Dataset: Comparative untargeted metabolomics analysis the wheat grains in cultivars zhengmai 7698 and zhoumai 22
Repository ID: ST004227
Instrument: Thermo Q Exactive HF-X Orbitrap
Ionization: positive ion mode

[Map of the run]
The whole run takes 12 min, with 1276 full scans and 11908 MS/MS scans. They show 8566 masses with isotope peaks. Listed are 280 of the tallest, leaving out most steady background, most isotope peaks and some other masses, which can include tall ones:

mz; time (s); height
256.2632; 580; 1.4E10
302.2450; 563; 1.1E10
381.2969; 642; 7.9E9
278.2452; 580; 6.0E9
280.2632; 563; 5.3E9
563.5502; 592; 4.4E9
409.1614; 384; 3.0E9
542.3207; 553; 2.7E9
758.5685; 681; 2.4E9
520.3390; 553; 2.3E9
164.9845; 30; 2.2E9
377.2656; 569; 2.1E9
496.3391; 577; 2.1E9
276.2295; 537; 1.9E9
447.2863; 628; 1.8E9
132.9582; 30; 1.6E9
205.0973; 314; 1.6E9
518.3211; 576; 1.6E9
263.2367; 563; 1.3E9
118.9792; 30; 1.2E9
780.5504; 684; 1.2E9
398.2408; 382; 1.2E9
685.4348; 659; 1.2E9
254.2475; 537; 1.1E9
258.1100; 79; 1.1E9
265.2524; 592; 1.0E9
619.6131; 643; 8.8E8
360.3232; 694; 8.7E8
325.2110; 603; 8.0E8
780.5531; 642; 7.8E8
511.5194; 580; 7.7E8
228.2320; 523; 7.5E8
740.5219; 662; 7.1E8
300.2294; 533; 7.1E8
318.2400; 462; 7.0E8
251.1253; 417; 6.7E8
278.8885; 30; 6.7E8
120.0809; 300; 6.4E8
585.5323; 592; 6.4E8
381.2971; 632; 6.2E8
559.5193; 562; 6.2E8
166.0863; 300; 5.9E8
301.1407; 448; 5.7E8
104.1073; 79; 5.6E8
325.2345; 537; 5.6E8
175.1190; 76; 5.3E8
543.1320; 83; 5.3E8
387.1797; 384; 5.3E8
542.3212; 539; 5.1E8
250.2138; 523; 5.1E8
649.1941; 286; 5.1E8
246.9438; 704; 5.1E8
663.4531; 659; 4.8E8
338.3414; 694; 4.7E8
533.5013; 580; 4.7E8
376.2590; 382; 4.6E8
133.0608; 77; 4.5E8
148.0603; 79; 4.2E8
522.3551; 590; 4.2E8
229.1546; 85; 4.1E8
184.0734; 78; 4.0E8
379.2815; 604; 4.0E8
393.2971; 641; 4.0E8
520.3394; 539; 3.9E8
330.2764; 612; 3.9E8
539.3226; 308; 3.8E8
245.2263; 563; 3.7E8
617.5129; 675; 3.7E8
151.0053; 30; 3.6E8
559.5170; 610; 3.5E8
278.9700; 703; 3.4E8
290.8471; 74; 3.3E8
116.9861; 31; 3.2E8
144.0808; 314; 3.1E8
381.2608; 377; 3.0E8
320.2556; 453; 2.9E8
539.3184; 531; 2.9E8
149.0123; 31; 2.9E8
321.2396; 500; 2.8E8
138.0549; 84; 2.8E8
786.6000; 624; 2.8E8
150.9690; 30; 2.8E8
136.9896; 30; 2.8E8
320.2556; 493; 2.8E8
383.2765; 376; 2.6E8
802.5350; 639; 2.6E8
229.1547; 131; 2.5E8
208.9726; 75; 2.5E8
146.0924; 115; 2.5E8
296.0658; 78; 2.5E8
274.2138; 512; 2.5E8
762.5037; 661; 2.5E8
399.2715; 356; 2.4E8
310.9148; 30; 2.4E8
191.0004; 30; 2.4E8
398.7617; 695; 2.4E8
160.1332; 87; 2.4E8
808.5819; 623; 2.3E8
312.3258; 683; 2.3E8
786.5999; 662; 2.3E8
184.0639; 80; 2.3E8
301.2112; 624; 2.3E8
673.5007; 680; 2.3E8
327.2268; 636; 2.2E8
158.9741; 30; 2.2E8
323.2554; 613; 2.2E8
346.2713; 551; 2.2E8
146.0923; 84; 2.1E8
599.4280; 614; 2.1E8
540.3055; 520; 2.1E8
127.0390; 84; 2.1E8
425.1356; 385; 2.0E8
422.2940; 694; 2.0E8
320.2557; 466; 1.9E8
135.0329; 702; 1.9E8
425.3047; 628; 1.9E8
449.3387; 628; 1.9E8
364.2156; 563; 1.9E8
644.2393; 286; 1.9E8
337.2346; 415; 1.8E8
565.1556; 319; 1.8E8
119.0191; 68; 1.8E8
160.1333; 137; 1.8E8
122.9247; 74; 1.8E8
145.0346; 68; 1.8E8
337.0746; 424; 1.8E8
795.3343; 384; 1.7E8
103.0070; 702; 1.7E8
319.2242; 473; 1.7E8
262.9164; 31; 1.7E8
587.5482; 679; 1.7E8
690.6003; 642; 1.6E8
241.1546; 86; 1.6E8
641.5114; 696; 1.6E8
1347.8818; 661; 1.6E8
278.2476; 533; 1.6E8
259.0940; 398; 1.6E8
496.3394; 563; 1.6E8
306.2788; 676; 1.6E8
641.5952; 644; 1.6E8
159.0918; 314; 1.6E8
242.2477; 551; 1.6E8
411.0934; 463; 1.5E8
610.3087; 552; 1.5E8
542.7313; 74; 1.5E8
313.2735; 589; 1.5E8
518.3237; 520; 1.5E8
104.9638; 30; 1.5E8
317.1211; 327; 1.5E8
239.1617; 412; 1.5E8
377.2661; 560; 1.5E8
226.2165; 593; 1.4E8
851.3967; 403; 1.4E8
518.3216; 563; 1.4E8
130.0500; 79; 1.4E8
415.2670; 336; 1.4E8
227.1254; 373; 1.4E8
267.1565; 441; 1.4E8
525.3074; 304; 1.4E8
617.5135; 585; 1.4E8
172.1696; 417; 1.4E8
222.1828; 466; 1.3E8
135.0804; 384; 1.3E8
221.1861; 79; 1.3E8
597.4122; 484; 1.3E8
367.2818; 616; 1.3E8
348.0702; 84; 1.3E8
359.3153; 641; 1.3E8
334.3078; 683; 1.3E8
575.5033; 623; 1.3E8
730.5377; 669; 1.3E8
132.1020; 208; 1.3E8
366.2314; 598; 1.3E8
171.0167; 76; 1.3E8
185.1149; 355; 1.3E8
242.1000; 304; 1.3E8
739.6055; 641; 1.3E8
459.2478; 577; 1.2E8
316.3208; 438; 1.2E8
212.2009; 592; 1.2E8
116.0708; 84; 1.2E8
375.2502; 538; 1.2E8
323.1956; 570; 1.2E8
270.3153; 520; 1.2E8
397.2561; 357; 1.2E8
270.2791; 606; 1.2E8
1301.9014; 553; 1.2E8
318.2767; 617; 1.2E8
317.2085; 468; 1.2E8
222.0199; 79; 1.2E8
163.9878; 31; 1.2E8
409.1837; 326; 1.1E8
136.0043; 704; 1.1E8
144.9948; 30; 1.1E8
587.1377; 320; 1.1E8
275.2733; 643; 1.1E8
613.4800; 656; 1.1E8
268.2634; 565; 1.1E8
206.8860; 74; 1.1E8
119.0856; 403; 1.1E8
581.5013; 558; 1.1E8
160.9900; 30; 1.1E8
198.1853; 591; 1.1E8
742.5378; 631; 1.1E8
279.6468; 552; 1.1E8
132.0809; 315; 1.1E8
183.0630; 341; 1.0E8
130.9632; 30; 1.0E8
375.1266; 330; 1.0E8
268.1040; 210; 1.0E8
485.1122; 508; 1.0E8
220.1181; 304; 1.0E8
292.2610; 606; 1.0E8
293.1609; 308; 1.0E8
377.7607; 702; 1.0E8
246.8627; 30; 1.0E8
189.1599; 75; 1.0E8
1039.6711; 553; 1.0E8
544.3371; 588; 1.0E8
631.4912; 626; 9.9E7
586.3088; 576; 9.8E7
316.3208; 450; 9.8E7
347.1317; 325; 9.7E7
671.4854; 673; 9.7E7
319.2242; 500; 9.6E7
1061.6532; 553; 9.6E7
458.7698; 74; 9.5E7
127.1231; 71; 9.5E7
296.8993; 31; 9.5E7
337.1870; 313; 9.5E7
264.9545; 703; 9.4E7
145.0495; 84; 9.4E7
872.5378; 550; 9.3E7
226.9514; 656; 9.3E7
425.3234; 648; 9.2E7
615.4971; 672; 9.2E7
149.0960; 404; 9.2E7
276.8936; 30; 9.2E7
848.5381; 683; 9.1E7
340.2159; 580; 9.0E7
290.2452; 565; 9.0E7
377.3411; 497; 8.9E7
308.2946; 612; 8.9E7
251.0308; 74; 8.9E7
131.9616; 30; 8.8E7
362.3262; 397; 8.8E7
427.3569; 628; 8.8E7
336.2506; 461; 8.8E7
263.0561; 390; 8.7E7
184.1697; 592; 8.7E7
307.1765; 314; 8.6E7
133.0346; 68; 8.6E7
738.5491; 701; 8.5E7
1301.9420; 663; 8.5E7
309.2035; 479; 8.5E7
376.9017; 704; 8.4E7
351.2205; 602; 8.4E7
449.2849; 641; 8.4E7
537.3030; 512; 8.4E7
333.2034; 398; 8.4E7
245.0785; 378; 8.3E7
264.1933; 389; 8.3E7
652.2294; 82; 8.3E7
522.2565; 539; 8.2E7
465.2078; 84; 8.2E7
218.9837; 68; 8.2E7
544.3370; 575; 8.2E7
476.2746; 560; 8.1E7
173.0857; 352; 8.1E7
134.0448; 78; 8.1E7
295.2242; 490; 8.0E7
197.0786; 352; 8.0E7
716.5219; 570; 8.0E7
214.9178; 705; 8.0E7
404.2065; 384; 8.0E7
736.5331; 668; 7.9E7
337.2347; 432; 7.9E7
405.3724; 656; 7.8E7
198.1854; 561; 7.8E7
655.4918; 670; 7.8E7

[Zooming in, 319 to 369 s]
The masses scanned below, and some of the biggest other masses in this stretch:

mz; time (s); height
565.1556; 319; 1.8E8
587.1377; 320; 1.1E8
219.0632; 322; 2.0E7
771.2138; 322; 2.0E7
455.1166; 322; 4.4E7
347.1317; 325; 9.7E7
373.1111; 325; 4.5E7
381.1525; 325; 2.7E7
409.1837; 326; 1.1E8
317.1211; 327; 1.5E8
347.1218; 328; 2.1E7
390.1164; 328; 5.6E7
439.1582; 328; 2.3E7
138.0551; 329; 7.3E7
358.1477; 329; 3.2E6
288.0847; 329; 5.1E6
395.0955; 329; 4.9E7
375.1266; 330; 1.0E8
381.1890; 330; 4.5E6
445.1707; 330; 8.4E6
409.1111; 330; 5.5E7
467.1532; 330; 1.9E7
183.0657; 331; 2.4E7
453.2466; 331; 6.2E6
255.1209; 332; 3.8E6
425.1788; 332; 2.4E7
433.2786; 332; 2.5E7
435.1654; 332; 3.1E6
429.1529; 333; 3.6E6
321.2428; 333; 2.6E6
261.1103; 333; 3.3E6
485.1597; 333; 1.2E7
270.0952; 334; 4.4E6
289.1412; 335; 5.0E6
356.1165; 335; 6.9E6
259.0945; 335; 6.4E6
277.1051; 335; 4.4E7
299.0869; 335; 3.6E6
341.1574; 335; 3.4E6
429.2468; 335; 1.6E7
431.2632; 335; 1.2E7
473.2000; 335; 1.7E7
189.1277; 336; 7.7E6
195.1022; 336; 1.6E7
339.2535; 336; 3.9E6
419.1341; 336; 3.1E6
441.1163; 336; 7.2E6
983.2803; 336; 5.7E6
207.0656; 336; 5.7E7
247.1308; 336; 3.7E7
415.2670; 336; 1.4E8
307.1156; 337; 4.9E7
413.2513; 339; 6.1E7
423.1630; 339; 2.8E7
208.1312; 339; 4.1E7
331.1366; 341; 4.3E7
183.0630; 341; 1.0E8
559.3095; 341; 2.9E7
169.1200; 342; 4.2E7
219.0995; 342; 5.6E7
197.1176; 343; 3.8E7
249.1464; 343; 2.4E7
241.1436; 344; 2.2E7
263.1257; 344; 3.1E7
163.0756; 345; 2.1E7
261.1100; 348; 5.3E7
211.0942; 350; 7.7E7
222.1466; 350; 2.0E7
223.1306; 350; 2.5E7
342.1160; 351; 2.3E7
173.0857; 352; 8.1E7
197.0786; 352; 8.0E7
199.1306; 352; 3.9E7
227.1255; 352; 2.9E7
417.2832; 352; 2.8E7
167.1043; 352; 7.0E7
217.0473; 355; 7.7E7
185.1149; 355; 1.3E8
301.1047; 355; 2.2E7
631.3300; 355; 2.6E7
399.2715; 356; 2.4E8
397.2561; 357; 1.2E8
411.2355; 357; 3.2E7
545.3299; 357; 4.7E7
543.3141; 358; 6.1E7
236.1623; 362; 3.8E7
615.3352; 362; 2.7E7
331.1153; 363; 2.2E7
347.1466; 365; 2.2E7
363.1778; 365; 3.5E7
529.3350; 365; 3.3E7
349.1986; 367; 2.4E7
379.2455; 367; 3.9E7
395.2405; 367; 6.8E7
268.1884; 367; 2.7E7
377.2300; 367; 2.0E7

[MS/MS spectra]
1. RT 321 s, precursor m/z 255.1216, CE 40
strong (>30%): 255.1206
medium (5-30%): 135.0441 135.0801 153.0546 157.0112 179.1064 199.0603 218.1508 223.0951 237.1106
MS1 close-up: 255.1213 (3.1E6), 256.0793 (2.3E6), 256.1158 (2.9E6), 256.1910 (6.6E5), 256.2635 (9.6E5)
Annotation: Precursor loses H2O to 237.1106, CH4O to 223.0951, C4H8 to 199.0603.

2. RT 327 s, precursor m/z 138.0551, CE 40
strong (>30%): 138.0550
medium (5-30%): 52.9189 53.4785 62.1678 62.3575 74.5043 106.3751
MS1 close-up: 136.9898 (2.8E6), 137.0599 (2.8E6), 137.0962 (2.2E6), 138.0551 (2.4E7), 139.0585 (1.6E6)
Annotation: Best ion formula, uncertain: C7H8NO2+. This scan alone may not settle the call.

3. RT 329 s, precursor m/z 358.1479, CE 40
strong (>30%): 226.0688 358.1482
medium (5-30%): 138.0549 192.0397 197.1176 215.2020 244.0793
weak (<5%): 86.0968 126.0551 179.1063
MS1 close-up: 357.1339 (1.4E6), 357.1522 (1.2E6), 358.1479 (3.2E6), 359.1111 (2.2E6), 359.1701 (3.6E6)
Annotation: Ion C14H25NNaO8+, likely [M+Na]+ of C14H25NO8; structure open. Confidence 0.98.
Peak assignments: m/z 358.1482 C14H25NNaO8+ precursor; m/z 244.0793 C8H15NNaO6+; m/z 226.0688 C8H13NNaO5+; m/z 197.1176 C11H17O3+; m/z 179.1063 C11H15O2+; m/z 138.0549 C7H8NO2+; m/z 126.0551 C6H8NO2+; m/z 86.0968 C5H12N+

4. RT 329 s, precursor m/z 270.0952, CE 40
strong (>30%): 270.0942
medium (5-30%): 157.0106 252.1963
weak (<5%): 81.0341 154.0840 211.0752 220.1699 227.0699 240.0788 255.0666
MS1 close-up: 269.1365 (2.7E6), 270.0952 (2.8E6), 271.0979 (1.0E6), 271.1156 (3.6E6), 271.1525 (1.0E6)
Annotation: Small ions: 81.0341 C5H5O+.

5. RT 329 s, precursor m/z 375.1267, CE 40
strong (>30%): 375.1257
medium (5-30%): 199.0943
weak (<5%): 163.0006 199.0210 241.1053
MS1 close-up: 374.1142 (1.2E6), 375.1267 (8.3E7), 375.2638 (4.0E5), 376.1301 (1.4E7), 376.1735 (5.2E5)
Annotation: Ion C14H24NaO10+, likely [M+Na]+ of C14H24O10; structure open. Confidence 0.99.
Peak assignments: m/z 375.1257 C14H24NaO10+ precursor; m/z 241.1053 C10H18NaO5+; m/z 199.0943 C8H16NaO4+; m/z 199.0210 C6H8NaO6+

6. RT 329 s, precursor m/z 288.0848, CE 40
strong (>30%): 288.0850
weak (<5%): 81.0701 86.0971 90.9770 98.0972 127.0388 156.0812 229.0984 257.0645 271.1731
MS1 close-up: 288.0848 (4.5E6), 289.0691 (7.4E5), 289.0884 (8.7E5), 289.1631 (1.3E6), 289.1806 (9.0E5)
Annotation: Small ions: 156.0812 C11H10N+, 98.0972 C6H12N+, 86.0971 C5H12N+, 81.0701 C6H9+. Possible markers: 86.0971 (leucine or isoleucine immonium).

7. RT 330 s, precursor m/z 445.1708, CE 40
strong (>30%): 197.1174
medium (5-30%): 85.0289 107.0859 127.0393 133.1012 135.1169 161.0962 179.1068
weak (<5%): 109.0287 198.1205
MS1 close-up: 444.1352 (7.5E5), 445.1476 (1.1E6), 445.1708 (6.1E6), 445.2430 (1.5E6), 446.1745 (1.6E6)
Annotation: Ion C20H29O11+, likely [M+H]+ of C20H28O11; structure open. Confidence 0.98.
Peak assignments: m/z 197.1174 C11H17O3+; m/z 179.1068 C11H15O2+; m/z 161.0962 C11H13O+; m/z 135.1169 C10H15+; m/z 133.1012 C10H13+; m/z 127.0393 C6H7O3+; m/z 109.0287 C6H5O2+; m/z 107.0859 C8H11+; m/z 85.0289 C4H5O2+
Candidates for C20H28O11 [M+H]+, with the chance of each: 0.11 CC1(C)CC(OC2OC(COC(=O)CC(=O)O)C(O)C(O)C2O)CC2(C)OC(=O)C=C12 (in silico); 0.89 something else

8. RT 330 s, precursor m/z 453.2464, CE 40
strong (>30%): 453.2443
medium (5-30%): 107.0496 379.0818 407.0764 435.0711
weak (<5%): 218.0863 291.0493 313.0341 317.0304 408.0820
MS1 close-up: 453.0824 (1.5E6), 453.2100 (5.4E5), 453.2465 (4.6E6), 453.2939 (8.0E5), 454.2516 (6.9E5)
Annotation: Small ions: 107.0496 C7H7O+.

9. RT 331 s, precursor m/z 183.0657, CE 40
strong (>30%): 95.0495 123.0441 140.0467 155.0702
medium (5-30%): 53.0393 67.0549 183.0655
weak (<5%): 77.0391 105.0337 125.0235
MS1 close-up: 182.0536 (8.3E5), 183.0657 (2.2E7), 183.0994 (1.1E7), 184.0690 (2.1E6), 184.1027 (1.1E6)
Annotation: [M+H]+ of Syringaldehyde (C9H10O4); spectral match. COc1cc(C=O)cc(OC)c1O.
Peak assignments: m/z 183.0655 C9H11O4+ precursor; m/z 155.0702 C8H11O3+ (loss of CO); m/z 140.0467 C7H8O3+•; m/z 125.0235 C6H5O3+ (loss of C3H6O); m/z 123.0441 C7H7O2+ (loss of C2H4O2); m/z 95.0495 C6H7O+ (loss of C3H4O3); m/z 77.0391 C6H5+ phenyl; m/z 67.0549 C5H7+; m/z 53.0393 C4H5+

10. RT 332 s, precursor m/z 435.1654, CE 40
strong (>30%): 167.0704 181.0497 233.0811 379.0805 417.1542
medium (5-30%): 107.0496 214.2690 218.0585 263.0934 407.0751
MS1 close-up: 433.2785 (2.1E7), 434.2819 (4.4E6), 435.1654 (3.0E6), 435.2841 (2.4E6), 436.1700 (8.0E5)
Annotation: Ion C22H27O9+, likely [M+H]+ of C22H26O9; structure open. Confidence 0.95.
Peak assignments: m/z 417.1542 C22H25O8+ (loss of H2O); m/z 263.0934 C14H15O5+; m/z 233.0811 C13H13O4+; m/z 218.0585 C12H10O4+•; m/z 181.0497 C9H9O4+; m/z 167.0704 C9H11O3+; m/z 107.0496 C7H7O+
Candidates for C22H26O9 [M+H]+, with the chance of each: 0.45 Ciwujiatone, COc1cc(C(=O)C2COC(c3cc(OC)c(O)c(OC)c3)C2CO)cc(OC)c1O; 0.03 COc1cc(C2OCC3C2COC3(O)c2cc(OC)c(O)c(OC)c2)cc(OC)c1O (in silico); 0.52 something else

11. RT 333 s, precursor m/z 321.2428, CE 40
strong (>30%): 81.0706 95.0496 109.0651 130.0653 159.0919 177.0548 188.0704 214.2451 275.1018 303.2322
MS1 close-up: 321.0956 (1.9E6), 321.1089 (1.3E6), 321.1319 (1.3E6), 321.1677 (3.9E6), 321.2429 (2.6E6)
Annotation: Ion formula C20H33O3+; adduct and structure open. Confidence 1.00.
Peak assignments: m/z 303.2322 C20H31O2+ (loss of H2O); m/z 109.0651 C7H9O+; m/z 95.0496 C6H7O+; m/z 81.0706 C6H9+

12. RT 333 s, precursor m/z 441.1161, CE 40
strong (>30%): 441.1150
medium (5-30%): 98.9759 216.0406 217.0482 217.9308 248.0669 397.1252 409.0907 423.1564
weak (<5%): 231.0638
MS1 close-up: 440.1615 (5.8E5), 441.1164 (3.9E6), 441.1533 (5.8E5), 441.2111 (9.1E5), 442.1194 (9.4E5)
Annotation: Precursor loses CH4O to 409.0907.

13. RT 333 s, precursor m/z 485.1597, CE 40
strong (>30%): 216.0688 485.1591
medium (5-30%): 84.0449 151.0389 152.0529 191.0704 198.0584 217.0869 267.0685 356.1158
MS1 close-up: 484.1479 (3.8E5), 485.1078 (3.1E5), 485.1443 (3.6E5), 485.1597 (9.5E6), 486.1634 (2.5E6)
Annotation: Small ions: 84.0449 C4H6NO+. Possible markers: 84.0449 (glutamate or glutamine fragment). Tentative formulas, best first: C21H29N2O9S+, score 0.20.

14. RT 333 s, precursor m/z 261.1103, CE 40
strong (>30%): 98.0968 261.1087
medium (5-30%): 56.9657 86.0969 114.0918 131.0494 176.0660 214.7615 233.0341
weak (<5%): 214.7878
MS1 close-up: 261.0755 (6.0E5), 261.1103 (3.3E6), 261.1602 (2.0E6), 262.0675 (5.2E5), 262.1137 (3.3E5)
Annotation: Best ion formula, uncertain: C13H18NaO4+. This spectrum alone may not be enough to confirm it. The spectrum may be mixed.

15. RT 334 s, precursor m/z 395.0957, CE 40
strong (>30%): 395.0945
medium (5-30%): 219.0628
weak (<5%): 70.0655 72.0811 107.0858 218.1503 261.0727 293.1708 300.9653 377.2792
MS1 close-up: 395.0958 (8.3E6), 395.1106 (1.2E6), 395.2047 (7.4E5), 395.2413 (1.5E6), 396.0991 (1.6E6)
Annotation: Small ions: 107.0858 C8H11+, 72.0811 C4H10N+, 70.0655 C4H8N+.

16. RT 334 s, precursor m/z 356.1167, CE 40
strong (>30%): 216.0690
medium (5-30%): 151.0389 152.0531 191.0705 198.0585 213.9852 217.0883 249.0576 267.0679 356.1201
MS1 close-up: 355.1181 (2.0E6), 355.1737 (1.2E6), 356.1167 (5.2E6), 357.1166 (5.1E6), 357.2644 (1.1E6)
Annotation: Unknown.

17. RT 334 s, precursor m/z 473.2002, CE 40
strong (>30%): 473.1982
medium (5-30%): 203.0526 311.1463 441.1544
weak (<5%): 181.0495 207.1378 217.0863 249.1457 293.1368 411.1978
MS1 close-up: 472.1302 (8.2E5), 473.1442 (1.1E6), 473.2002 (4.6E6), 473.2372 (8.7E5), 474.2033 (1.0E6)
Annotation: Ion C20H34NaO11+, likely [M+Na]+ of C20H34O11; structure open. Confidence 0.80.
Peak assignments: m/z 473.1982 C20H34NaO11+ precursor; m/z 311.1463 C14H24NaO6+; m/z 293.1368 C14H22NaO5+; m/z 249.1457 C13H22NaO3+; m/z 217.0863 C13H13O3+; m/z 207.1378 C13H19O2+; m/z 203.0526 C6H12NaO6+; m/z 181.0495 C9H9O4+

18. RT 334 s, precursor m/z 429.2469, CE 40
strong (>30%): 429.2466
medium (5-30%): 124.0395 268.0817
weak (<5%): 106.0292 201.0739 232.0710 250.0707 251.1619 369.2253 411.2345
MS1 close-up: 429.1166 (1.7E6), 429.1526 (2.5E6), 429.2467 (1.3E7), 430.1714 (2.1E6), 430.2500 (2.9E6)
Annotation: Small ions: 124.0395 C6H6NO2+.

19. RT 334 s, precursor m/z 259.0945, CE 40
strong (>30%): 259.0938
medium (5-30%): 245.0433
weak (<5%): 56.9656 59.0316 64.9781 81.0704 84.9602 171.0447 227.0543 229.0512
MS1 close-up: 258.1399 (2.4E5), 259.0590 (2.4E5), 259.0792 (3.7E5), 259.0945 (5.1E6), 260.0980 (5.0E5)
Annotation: Best ion formula, uncertain: C13H16NaO4+. This ion alone may not settle the call.

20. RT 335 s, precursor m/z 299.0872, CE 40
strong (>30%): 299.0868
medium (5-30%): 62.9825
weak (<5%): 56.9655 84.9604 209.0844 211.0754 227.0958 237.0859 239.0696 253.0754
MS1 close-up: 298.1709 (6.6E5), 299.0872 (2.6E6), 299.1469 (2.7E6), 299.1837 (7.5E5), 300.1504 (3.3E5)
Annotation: Unassigned. The spectrum may be mixed.

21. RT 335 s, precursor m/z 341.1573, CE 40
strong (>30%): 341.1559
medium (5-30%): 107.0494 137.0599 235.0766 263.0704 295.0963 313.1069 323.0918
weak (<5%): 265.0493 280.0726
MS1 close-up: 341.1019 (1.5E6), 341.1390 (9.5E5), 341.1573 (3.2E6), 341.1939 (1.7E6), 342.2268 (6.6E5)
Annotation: Probably not a sample metabolite as such: calcium adduct ion, CaC15H29N2O2S+. Confidence 0.52. The spectrum may be mixed.

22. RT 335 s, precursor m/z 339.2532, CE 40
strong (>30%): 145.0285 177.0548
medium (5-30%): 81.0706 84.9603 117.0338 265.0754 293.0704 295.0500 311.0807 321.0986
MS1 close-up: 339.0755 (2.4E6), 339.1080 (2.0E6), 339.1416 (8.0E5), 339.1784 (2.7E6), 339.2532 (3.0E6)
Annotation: Ion formula C20H35O4+; adduct and structure open. This ion alone may not settle the call. The spectrum may be mixed.

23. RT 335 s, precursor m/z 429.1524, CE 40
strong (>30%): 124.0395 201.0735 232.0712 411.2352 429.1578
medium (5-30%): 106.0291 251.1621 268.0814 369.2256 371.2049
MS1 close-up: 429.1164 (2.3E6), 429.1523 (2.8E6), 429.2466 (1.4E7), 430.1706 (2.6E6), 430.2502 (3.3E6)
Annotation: Small ions: 124.0395 C6H6NO2+. The spectrum may be mixed.

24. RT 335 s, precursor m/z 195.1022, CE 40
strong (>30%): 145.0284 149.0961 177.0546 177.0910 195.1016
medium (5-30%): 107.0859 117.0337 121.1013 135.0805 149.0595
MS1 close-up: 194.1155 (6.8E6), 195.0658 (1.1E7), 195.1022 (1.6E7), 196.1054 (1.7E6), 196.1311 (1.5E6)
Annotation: Ion C11H15O3+, likely [M+H]+ of C11H14O3; structure open. Confidence 0.72.
Peak assignments: m/z 195.1016 C11H15O3+ precursor; m/z 177.0910 C11H13O2+ (loss of H2O); m/z 149.0961 C10H13O+ (loss of CH2O2); m/z 149.0595 C9H9O2+ (loss of C2H6O); m/z 135.0805 C9H11O+ (loss of C2H4O2); m/z 121.1013 C9H13+ (loss of C2H2O3); m/z 117.0337 C8H5O+; m/z 107.0859 C8H11+ (loss of C3H4O3)

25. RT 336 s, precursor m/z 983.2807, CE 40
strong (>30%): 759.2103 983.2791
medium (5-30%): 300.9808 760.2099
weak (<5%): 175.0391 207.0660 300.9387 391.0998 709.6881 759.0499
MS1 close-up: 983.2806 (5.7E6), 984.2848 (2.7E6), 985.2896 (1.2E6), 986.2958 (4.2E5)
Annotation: Ion C45H52NaO23+, likely [M+Na]+ of C45H52O23; structure open. Confidence 0.88.
Peak assignments: m/z 983.2791 C45H52NaO23+ precursor; m/z 759.2103 C34H40NaO18+; m/z 391.0998 C17H20NaO9+; m/z 300.9808 C8H6NaO11+; m/z 207.0660 C11H11O4+
Candidates for C45H52O23 [M+Na]+, with the chance of each: 0.29 COc1cc(C=CC(=O)OC2OC(COC3OC(CO)C(O)C(O)C3OC(=O)C=Cc3cc(OC)c(O)c(OC)c3)C(O)C(O)C2OC(=O)C=Cc2cc(OC)c(O)c(OC)c2)cc(OC)c1O; 0.05 COc1cc(C=CC(=O)OCC2OC(OC3(CO)OC(CO)C(OC(=O)C=Cc4cc(OC)c(O)c(OC)c4)C3OC(=O)C=Cc3cc(OC)c(O)c(OC)c3)C(O)C(O)C2O)cc(OC)c1O; 0.04 COc1cc(C=CC(=O)OCC2OC(OCC3OC(OC(=O)C=Cc4cc(OC)c(O)c(OC)c4)C(OC(=O)C=Cc4cc(OC)c(O)c(OC)c4)C(O)C3O)C(O)C(O)C2O)cc(OC)c1O; 0.03 COc1cc(C=CC(=O)OCC2OC(OC3(CO)OC(COC(=O)C=Cc4cc(OC)c(O)c(OC)c4)C(O)C3OC(=O)C=Cc3cc(OC)c(O)c(OC)c3)C(O)C(O)C2O)cc(OC)c1O; 0.59 something else

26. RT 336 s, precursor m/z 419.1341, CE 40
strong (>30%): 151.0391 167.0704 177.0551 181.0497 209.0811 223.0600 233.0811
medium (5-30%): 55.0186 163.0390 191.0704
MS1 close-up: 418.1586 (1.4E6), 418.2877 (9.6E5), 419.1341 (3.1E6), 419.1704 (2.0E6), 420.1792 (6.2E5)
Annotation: Ion C21H23O9+, likely [M+H]+ of C21H22O9; structure open. Confidence 0.76. The spectrum may be mixed.
Peak assignments: m/z 233.0811 C13H13O4+; m/z 223.0600 C11H11O5+; m/z 209.0811 C11H13O4+; m/z 191.0704 C11H11O3+; m/z 181.0497 C9H9O4+; m/z 177.0551 C10H9O3+; m/z 167.0704 C9H11O3+; m/z 163.0390 C9H7O3+; m/z 151.0391 C8H7O3+; m/z 55.0186 C3H3O+

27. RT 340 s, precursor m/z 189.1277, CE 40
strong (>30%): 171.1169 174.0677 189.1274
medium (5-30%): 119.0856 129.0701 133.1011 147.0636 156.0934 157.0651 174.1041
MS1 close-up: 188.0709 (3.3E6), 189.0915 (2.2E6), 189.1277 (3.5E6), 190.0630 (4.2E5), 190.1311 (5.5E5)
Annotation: Ion formula C13H17O+; adduct and structure open. Confidence 1.00. The spectrum may be mixed.
Peak assignments: m/z 189.1274 C13H17O+ precursor; m/z 174.1041 C12H14O+•; m/z 171.1169 C13H15+ (loss of H2O); m/z 156.0934 C12H12+•; m/z 133.1011 C10H13+ (loss of C3H4O); m/z 129.0701 C10H9+ (loss of C3H8O); m/z 119.0856 C9H11+ (loss of C4H6O)

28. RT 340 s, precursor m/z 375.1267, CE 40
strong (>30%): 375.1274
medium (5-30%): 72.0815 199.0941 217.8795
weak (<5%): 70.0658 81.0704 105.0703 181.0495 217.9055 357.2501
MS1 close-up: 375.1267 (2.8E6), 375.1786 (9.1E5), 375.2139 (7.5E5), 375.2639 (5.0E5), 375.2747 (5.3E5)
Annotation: Precursor loses C6H8O6 to 199.0941. Small ions: 105.0703 C8H9+, 81.0704 C6H9+, 72.0815 C4H10N+, 70.0658 C4H8N+. Possible markers: 70.0658 (proline immonium). The spectrum may be mixed.

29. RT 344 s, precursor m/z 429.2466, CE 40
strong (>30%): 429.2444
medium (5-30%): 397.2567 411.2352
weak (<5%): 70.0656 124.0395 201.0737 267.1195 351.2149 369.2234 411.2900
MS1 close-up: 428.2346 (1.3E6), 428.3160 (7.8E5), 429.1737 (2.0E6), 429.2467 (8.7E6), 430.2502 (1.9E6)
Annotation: Small ions: 124.0395 C6H6NO2+, 70.0656 C4H8N+.

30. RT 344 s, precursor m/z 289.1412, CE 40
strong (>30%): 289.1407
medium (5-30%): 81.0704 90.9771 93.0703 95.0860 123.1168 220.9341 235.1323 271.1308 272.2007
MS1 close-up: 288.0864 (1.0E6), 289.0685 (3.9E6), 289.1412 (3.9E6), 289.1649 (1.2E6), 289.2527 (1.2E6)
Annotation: Ion C15H22NaO4+, likely [M+Na]+ of C15H22O4; structure open. Confidence 0.91. The spectrum may be mixed.
Peak assignments: m/z 289.1407 C15H22NaO4+ precursor; m/z 271.1308 C15H20NaO3+ (loss of H2O); m/z 235.1323 C12H20NaO3+ (loss of C3H2O); m/z 123.1168 C9H15+; m/z 95.0860 C7H11+; m/z 93.0703 C7H9+; m/z 81.0704 C6H9+

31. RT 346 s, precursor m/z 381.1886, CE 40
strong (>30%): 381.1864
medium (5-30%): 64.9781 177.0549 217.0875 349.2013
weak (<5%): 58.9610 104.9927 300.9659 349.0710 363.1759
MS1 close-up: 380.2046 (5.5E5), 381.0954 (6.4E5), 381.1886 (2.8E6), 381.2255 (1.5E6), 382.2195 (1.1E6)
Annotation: No confident match or formula. The spectrum may be mixed.

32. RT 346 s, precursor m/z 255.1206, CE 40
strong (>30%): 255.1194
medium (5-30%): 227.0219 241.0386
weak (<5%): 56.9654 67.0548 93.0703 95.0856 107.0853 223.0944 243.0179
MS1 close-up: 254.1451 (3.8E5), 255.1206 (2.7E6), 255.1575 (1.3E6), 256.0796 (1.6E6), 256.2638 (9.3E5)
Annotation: Precursor loses CH4O to 223.0944. Small ions: 107.0853 C8H11+, 95.0856 C7H11+, 93.0703 C7H9+, 67.0548 C5H7+.

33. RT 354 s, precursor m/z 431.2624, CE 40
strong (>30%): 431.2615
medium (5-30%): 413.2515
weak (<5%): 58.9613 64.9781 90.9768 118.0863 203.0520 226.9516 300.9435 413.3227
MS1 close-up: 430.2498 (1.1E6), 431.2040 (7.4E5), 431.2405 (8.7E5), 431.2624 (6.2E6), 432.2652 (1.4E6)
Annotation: Best ion formula, uncertain: C20H40NaO8+. This ion alone may not settle the call.

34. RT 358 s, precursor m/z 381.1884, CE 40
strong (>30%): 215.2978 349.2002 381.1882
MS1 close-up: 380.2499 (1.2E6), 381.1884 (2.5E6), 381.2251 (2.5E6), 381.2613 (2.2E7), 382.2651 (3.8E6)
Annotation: Best ion formula, uncertain: C18H30NaO7+. This ion alone may not settle the call. The spectrum may be mixed.

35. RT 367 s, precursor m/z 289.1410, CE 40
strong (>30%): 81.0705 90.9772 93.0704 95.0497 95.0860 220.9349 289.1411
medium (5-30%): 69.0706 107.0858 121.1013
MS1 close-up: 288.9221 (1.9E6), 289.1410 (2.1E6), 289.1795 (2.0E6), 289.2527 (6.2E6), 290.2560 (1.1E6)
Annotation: Ion C15H22NaO4+, likely [M+Na]+ of C15H22O4; structure open. Confidence 0.99. The spectrum may be mixed.
Peak assignments: m/z 289.1411 C15H22NaO4+ precursor; m/z 121.1013 C9H13+; m/z 107.0858 C8H11+; m/z 95.0860 C7H11+; m/z 95.0497 C6H7O+; m/z 93.0704 C7H9+; m/z 81.0705 C6H9+; m/z 69.0706 C5H9+

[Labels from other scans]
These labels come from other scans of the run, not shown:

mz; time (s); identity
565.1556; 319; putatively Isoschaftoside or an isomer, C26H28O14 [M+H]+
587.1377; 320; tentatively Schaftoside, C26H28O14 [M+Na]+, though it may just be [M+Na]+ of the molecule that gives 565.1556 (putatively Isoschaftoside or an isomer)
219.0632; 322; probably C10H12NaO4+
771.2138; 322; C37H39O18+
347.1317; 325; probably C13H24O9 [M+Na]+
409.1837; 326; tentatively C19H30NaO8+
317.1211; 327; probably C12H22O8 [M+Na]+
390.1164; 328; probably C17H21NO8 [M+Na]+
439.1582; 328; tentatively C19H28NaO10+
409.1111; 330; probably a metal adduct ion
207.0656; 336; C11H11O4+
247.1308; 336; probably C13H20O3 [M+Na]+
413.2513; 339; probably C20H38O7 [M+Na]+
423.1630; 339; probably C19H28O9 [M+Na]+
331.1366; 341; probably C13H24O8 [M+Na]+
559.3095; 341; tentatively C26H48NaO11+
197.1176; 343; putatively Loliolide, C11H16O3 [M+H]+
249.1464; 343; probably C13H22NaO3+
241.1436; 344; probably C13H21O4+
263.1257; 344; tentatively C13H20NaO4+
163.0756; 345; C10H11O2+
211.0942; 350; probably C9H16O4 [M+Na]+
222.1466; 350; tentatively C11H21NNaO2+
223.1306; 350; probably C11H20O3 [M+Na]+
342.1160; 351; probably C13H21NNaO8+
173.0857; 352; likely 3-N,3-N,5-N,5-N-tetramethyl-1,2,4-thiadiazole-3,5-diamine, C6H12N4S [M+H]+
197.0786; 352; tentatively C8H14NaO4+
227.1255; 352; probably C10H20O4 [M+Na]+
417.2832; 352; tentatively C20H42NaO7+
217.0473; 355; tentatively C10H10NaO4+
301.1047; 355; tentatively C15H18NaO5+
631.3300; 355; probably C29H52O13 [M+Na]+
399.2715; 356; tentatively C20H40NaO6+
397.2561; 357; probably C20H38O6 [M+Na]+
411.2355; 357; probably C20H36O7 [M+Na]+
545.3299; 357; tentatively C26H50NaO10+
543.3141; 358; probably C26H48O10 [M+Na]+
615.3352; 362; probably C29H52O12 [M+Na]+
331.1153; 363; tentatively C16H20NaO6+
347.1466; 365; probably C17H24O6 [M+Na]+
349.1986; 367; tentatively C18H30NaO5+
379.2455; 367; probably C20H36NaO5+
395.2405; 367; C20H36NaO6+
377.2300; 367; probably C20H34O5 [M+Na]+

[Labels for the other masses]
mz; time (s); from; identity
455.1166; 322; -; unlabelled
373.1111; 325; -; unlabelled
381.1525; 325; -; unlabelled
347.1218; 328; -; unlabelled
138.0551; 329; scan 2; tentatively C7H8NO2+
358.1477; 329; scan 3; probably C14H25NO8 [M+Na]+
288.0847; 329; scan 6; unlabelled
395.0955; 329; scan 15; unlabelled
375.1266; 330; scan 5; probably C14H24O10 [M+Na]+
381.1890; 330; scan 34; tentatively C18H30NaO7+ (the spectrum may be mixed)
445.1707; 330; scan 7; probably C20H28O11 [M+H]+
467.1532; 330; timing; probably [M+Na]+ of the molecule that gives 445.1707 (C20H28O11)
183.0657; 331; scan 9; putatively Syringaldehyde, C9H10O4 [M+H]+
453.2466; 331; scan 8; unlabelled
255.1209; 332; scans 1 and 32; unlabelled
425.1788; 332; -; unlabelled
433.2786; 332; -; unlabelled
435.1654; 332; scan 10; probably C22H26O9 [M+H]+
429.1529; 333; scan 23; unlabelled
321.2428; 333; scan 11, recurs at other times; C20H33O3+ (perhaps background, or a peak's tail)
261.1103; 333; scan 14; tentatively C13H18NaO4+ (the spectrum may be mixed)
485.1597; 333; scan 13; unlabelled
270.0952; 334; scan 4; unlabelled
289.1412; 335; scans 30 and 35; probably C15H22O4 [M+Na]+ (the spectrum may be mixed)
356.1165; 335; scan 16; unlabelled
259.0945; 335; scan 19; tentatively C13H16NaO4+
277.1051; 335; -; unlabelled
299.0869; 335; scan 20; unlabelled
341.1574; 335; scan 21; probably a calcium adduct ion
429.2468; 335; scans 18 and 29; unlabelled
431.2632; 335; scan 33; tentatively C20H40NaO8+
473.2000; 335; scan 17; probably C20H34O11 [M+Na]+
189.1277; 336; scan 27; C13H17O+ (the spectrum may be mixed)
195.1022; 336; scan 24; probably C11H14O3 [M+H]+
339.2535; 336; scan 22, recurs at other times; probably C20H35O4+ (the spectrum may be mixed) (perhaps background, or a peak's tail)
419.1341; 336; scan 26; probably C21H22O9 [M+H]+ (the spectrum may be mixed)
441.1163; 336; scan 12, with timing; probably [M+Na]+ of the molecule that gives 419.1341 (C21H22O9)
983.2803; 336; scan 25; probably C45H52O23 [M+Na]+
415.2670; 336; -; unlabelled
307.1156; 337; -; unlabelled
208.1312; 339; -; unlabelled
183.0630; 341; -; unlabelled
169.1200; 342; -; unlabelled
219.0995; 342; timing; probably [M+Na]+ of the molecule that gives 197.1176 (putatively Loliolide)
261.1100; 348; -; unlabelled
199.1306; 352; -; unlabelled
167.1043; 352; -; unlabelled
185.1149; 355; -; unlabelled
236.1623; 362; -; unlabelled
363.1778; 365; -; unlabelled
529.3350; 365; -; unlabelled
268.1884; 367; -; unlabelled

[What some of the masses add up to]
- At 330 s, 2 masses probably come from one molecule, C20H28O11: 445.1707 [M+H]+ and 467.1532 [M+Na]+.
- At 336 s, 2 masses probably come from one molecule, C21H22O9: 419.1341 [M+H]+ and 441.1163 [M+Na]+.
- At 343 s, 2 masses probably come from one molecule, putatively Loliolide (C11H16O3): 197.1176 [M+H]+ and 219.0995 [M+Na]+.